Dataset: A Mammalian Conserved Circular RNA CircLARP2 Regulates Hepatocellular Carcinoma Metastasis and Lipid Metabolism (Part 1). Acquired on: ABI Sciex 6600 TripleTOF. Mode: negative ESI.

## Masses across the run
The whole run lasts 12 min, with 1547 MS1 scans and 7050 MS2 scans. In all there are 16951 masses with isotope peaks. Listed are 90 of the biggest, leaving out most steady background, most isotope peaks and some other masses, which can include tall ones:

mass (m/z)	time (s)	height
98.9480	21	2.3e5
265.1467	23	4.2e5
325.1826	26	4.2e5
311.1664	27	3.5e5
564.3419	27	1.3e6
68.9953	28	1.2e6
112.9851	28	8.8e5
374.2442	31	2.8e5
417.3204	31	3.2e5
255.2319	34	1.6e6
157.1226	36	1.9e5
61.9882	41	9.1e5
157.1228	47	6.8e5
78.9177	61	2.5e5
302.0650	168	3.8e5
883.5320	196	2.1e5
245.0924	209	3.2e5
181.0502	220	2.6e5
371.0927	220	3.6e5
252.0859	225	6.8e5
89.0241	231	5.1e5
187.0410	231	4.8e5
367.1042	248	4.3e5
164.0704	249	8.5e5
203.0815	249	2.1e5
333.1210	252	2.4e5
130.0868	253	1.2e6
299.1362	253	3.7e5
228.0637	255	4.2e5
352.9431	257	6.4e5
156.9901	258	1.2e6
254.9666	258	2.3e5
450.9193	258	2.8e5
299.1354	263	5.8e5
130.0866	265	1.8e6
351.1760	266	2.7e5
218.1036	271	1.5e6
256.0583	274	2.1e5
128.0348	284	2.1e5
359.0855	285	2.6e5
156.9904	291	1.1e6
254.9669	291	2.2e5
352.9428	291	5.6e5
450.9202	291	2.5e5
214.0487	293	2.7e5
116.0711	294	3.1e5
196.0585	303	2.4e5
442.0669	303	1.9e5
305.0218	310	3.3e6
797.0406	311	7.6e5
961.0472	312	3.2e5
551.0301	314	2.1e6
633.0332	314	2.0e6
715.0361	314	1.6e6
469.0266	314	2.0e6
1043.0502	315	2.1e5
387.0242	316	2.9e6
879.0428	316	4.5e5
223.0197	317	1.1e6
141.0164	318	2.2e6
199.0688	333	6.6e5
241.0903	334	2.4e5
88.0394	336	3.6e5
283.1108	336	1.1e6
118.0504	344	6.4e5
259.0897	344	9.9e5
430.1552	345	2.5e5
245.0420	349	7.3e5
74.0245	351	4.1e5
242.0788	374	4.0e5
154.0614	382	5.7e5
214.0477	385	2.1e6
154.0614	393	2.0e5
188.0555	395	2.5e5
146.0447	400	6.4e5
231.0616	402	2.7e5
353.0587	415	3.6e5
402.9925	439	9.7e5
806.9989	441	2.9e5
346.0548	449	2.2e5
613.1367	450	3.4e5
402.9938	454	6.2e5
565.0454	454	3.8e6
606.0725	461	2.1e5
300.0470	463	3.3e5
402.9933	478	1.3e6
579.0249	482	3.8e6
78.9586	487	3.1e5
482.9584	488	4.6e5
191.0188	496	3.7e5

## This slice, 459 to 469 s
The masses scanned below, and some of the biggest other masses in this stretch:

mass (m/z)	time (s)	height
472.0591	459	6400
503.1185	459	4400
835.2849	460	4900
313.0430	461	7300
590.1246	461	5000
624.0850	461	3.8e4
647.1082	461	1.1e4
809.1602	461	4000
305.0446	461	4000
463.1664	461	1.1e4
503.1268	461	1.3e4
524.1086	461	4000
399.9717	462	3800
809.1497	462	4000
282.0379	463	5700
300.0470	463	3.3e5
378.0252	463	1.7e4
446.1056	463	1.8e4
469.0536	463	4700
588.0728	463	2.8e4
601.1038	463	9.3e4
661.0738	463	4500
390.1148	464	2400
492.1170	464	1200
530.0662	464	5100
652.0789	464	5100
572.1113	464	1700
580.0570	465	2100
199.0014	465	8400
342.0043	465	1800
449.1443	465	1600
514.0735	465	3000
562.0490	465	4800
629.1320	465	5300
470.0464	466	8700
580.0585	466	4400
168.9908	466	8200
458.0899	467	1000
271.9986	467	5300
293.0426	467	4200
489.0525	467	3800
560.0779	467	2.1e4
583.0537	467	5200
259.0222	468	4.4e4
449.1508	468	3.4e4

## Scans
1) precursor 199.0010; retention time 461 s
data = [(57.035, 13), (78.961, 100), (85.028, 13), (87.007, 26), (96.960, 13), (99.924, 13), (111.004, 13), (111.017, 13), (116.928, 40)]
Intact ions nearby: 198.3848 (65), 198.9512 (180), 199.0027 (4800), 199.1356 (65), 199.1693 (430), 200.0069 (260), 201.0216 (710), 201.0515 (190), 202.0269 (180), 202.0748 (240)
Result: Composition C4H8O7P-; not identified further. A better scan would help confirm this. Some main peaks are unassigned, so the spectrum may be mixed.

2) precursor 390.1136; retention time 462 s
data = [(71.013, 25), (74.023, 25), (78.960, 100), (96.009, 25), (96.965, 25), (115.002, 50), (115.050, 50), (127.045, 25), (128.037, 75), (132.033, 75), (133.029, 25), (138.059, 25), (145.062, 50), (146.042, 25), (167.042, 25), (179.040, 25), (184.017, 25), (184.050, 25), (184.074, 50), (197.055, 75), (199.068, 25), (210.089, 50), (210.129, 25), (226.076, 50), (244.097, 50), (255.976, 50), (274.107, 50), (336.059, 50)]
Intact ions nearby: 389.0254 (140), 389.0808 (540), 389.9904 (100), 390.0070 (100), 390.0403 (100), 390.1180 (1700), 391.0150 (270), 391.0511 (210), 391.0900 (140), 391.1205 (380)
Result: Fragments with one fitting formula: 115.050 C4H7N2O2-, 115.002 C4H3O4-, 96.009 C4H2NO2-, 71.013 C3H3O2-.

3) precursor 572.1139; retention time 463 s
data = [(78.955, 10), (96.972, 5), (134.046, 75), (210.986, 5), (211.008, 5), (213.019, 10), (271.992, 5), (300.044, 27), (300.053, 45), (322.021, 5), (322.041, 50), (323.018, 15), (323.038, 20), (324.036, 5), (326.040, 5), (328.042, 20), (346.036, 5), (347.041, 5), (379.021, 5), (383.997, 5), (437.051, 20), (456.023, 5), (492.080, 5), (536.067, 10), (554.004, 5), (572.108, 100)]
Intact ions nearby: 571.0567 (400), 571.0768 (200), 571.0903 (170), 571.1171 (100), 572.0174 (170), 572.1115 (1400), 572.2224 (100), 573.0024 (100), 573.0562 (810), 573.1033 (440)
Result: Candidate ion formulas, none certain: C18H27N3O16P-, score 0.08.

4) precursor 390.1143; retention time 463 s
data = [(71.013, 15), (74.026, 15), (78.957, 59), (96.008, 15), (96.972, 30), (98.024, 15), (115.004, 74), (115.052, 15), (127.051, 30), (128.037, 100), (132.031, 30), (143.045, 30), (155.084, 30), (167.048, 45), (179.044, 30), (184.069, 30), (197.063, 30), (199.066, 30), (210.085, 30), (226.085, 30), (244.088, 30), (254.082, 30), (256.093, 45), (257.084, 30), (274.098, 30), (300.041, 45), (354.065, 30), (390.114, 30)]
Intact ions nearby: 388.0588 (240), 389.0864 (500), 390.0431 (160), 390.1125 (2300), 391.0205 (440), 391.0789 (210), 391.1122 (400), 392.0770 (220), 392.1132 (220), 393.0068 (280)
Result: Ion formula probably C14H20N3O10-. Confidence 0.58.
Chance of each structure for C14H21N3O10 [M-H]-: Glu-Glu-Asp, NC(CCC(=O)O)C(=O)NC(CCC(=O)O)C(=O)NC(CC(=O)O)C(=O)O, p=0.20; not listed, p=0.80
Annotated peaks: 390.114 C14H20N3O10- precursor; 256.093 C10H14N3O5-; 155.084 C7H11N2O2-; 143.045 C5H7N2O3-; 132.031 C4H6NO4-; 128.037 C5H6NO3-; 127.051 C5H7N2O2-; 115.052 C4H7N2O2-; 115.004 C4H3O4-; 98.024 C4H4NO2-; 96.008 C4H2NO2-; 74.026 C2H4NO2-; 71.013 C3H3O2-

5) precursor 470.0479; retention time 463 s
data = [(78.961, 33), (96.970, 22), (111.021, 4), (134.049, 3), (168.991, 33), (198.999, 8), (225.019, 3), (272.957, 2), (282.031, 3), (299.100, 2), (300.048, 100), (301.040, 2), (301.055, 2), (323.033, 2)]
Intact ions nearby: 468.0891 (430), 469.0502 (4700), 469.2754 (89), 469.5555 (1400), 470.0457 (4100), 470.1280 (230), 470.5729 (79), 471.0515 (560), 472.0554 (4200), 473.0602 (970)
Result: Ion formula probably C12H18N5O11P2-. Another ion of the same compound would help confirm this.

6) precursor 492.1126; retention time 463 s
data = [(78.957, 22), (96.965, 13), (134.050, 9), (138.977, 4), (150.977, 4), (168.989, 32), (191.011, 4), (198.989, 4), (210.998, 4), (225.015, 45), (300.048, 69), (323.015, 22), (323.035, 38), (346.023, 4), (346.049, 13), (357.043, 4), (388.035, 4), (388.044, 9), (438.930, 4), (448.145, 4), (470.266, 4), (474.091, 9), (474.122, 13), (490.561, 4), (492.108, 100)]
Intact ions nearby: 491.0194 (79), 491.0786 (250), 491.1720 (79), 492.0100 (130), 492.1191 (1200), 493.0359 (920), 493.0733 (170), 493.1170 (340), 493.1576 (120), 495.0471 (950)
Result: C15H27NO15P-; most likely C13H24NO13P as [M+CH3COO]-. No structure assigned. Confidence 0.88. Class: Organooxygen compounds. Another ion of the same compound would help confirm this.
Annotated peaks: 492.108 C15H27NO15P- precursor; 388.044 C14H15NO10P-; 323.035 C7H16O12P-; 300.048 C8H15NO9P-; 191.011 C6H8O5P-; 168.989 C3H6O6P-

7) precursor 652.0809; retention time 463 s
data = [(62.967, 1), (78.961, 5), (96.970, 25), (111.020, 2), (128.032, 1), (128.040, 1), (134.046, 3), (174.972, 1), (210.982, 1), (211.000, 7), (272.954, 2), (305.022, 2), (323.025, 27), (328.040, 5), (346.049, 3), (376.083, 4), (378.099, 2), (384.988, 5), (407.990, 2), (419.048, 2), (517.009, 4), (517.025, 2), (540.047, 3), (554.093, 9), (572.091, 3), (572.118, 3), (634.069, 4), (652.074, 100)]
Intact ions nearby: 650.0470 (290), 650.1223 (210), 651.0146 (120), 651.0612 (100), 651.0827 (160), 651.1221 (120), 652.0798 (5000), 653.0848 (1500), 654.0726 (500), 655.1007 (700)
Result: Mass differences fit H2O to 634.069. Candidate ion formulas, none certain: C18H28N3O19P2-, score 0.28.

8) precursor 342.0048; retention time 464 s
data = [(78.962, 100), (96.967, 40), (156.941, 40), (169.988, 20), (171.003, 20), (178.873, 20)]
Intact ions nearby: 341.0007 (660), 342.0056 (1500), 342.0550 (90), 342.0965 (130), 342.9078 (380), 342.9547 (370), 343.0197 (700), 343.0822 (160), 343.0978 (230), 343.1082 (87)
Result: Likely inorganic or metal-containing ion. A better scan would help confirm this. Confidence 0.78.

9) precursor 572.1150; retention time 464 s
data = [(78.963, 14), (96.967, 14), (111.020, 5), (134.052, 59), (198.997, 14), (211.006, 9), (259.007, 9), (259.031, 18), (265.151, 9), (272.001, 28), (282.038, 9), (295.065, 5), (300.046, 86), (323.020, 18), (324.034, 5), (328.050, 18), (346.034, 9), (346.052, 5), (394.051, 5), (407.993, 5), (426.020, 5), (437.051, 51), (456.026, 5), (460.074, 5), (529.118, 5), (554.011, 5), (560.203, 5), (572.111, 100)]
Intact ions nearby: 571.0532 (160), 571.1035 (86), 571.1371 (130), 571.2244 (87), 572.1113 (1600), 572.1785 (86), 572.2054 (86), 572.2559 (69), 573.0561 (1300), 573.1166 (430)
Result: Ion formula probably C19H23N7O12P-. Confidence 0.58.
Chance of each structure for C19H24N7O12P [M-H]-: Nc1ncnc2c1ncn2C1OC(CO)C(OP(=O)(O)OCC2OC(n3ccc(=O)[nH]c3=O)C(O)C2O)C1O, p=0.21; Uridylyladenosine, Nc1ncnc2c1ncn2C1OC(COP(=O)(O)OC2C(CO)OC(n3ccc(=O)[nH]c3=O)C2O)C(O)C1O, p=0.11; Nc1ncnc2c1ncn2C1OC(COP(=O)(O)OC2C(O)C(CO)OC2n2ccc(O)nc2=O)C(O)C1O, p=0.06; Nc1ncnc2c1ncn2C1OC(CO)C(O)C1OP(=O)(O)OCC1OC(n2ccc(=O)[nH]c2=O)C(O)C1O, p=0.06; Nc1ncnc2c1ncn2C1OC(CC(OP(=O)(O)O)C2OC(n3ccc(=O)[nH]c3=O)C(O)C2O)C(O)C1O, p=0.05; not listed, p=0.51
Annotated peaks: 572.111 C19H23N7O12P- precursor; 111.020 C4H3N2O2-

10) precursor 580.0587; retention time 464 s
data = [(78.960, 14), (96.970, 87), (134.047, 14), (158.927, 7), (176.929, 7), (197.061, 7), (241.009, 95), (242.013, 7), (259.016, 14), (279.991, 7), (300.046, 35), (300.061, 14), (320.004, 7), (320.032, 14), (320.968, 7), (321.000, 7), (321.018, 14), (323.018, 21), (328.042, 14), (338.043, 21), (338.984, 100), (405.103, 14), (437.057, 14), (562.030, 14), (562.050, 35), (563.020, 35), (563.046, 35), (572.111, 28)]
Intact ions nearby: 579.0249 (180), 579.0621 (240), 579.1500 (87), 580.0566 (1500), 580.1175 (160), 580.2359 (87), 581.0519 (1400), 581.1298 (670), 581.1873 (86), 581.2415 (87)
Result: Ion formula probably C15H24N3O17P2-. A better scan would help confirm this. Confidence 0.76.
Annotated peaks: 562.050 C15H22N3O16P2- loss of H2O; 134.047 C4H8NO4-; 96.970 H2O4P-; 78.960 O3P-

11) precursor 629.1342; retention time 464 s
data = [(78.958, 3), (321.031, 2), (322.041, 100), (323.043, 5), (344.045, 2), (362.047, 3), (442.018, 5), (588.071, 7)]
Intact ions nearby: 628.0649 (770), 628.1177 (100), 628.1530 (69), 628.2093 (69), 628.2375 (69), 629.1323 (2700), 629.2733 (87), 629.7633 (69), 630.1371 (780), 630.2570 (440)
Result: [M-H]- of C20H31N4O17P; a weak lead is CMP-N-glycoloyl-beta-neuraminic acid, Nc1ccn(C2OC(COP(=O)(O)OC3(C(=O)O)CC(O)C(NC(=O)CO)C(C(O)C(O)CO)O3)C(O)C2O)c(=O)n1 or something close to it. Confidence 0.51.
Chance of each structure for C20H31N4O17P [M-H]-: CMP-N-glycoloyl-beta-neuraminic acid, Nc1ccn(C2OC(COP(=O)(O)OC3(C(=O)O)CC(O)C(NC(=O)CO)C(C(O)C(O)CO)O3)C(O)C2O)c(=O)n1, p=0.41; Nc1ccn(C2OC(COP(=O)(O)OCC(O)C(O)C3OC(O)(C(=O)O)CC(O)C3NC(=O)CO)C(O)C2O)c(=O)n1, p=0.03; not listed, p=0.56
Annotated peaks: 442.018 C11H13N3O14P-

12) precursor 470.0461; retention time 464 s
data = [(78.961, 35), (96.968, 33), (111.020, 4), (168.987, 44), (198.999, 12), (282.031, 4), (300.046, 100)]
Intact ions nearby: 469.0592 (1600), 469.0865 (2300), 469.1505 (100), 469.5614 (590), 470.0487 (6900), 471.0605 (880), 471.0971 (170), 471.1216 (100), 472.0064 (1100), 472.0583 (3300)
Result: Ion formula probably C12H18N5O11P2-. Another ion of the same compound would help confirm this.

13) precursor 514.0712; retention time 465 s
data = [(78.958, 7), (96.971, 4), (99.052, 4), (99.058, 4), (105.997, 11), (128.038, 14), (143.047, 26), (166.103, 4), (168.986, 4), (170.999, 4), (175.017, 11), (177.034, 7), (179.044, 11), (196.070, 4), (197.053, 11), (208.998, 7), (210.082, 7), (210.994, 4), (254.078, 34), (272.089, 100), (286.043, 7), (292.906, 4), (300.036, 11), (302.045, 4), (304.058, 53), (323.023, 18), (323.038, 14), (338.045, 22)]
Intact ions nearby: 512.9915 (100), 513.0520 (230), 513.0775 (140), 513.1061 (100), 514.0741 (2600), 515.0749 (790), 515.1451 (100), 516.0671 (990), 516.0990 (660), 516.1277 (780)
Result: Candidate ion formulas, none certain: C27H17NO8P-, score 0.29.

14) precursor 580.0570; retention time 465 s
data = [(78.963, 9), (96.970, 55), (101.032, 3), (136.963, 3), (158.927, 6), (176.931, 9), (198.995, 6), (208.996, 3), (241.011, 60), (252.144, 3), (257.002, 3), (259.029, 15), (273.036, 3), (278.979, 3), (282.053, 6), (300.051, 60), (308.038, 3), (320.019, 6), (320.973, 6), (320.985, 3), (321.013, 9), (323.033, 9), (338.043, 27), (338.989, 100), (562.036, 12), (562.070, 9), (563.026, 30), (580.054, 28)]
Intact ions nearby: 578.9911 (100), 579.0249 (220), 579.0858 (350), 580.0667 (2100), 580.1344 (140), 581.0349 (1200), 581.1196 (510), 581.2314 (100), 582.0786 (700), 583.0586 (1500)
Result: C15H24N3O17P2-; most likely C15H25N3O17P2 as [M-H]-. No structure assigned. Confidence 0.73.
Annotated peaks: 580.054 C15H24N3O17P2- precursor; 96.970 H2O4P-

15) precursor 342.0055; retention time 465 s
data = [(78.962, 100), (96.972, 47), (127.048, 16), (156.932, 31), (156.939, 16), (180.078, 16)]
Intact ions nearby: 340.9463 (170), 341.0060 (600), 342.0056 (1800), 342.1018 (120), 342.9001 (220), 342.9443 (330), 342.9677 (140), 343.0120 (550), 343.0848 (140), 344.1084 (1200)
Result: Likely inorganic or metal-containing ion. Confidence 0.80.

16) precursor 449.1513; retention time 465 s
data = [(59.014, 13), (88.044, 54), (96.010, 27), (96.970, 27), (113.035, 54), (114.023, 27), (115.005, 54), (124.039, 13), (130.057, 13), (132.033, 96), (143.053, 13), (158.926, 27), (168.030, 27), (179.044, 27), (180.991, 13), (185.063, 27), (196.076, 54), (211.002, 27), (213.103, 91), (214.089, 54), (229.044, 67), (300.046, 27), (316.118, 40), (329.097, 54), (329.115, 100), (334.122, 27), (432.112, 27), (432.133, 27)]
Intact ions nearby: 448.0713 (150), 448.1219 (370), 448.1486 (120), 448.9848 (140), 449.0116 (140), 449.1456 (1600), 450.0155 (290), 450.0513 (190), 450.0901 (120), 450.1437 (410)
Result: C16H25N4O11-; most likely C16H26N4O11 as [M-H]-. No structure assigned. A better scan would help confirm this. Confidence 0.87.
Annotated peaks: 300.046 C10H10N3O8-; 214.089 C13H12NO2-; 213.103 C13H13N2O-; 196.076 C13H10NO-; 168.030 C7H6NO4-; 124.039 C6H6NO2-; 113.035 C4H5N2O2-; 96.010 C4H2NO2-; 59.014 C2H3O2-

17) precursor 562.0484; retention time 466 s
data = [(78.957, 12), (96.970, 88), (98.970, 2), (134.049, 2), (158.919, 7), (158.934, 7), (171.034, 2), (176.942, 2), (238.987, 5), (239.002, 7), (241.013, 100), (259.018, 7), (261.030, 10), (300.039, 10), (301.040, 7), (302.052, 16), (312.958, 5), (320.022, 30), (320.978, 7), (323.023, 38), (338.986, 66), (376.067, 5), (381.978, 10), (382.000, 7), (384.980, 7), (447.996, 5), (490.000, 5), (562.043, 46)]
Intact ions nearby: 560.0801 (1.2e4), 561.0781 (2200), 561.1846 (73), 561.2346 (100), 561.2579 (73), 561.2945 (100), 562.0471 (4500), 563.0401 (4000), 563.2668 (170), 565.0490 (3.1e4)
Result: Comes out with scan 10, whose fragments include this mass, so it may be a piece broken off in the ion source. Going by this scan only: Ion formula probably C15H22N3O16P2-. Confidence 0.51.
Annotated peaks: 562.043 C15H22N3O16P2- precursor; 96.970 H2O4P-

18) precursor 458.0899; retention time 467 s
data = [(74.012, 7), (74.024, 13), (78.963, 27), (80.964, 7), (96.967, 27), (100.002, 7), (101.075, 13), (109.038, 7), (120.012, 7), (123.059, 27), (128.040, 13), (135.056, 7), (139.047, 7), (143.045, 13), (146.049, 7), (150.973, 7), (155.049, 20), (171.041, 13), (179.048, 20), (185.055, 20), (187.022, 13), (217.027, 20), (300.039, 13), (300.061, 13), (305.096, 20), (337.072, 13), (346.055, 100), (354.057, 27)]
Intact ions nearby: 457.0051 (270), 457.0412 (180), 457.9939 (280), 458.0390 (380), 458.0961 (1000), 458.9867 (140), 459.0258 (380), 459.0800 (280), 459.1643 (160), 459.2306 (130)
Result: Fragments with one fitting formula: 143.045 C5H7N2O3-, 74.024 C2H4NO2-.

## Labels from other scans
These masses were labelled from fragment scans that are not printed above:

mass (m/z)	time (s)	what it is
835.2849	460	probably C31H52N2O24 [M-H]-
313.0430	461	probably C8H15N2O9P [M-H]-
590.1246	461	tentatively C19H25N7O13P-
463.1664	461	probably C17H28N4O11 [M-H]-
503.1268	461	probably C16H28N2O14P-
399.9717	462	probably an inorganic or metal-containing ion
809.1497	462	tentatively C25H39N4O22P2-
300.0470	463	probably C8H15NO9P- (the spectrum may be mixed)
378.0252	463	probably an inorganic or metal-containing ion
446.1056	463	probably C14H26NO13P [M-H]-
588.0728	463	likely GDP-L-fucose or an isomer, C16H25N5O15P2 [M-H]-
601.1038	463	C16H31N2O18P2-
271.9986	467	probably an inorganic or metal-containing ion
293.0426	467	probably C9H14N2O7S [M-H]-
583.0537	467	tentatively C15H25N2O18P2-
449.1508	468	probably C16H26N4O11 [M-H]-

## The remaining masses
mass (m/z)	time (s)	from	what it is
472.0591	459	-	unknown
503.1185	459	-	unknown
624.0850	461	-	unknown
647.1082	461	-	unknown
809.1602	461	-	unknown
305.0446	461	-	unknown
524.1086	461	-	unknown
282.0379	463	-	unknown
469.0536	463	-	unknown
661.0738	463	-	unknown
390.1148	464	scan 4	tentatively C14H20N3O10-
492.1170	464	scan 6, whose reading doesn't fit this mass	unknown
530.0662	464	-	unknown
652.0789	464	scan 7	unknown
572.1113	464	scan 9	tentatively C19H23N7O12P-
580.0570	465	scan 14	probably C15H25N3O17P2 [M-H]-
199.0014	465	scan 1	probably C4H8O7P- (the spectrum may be mixed)
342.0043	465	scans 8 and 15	probably an inorganic or metal-containing ion
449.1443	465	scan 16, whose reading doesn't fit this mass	unknown
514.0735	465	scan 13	unknown
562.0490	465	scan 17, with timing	C15H22N3O16P2-, probably an in-source fragment of the molecule that gives 580.0585 (tentatively C15H24N3O17P2-)
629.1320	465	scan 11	tentatively CMP-N-glycoloyl-beta-neuraminic acid or an isomer, C20H31N4O17P [M-H]-
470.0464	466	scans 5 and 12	tentatively C12H18N5O11P2-
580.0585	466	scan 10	tentatively C15H24N3O17P2-
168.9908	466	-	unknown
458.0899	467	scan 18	unknown
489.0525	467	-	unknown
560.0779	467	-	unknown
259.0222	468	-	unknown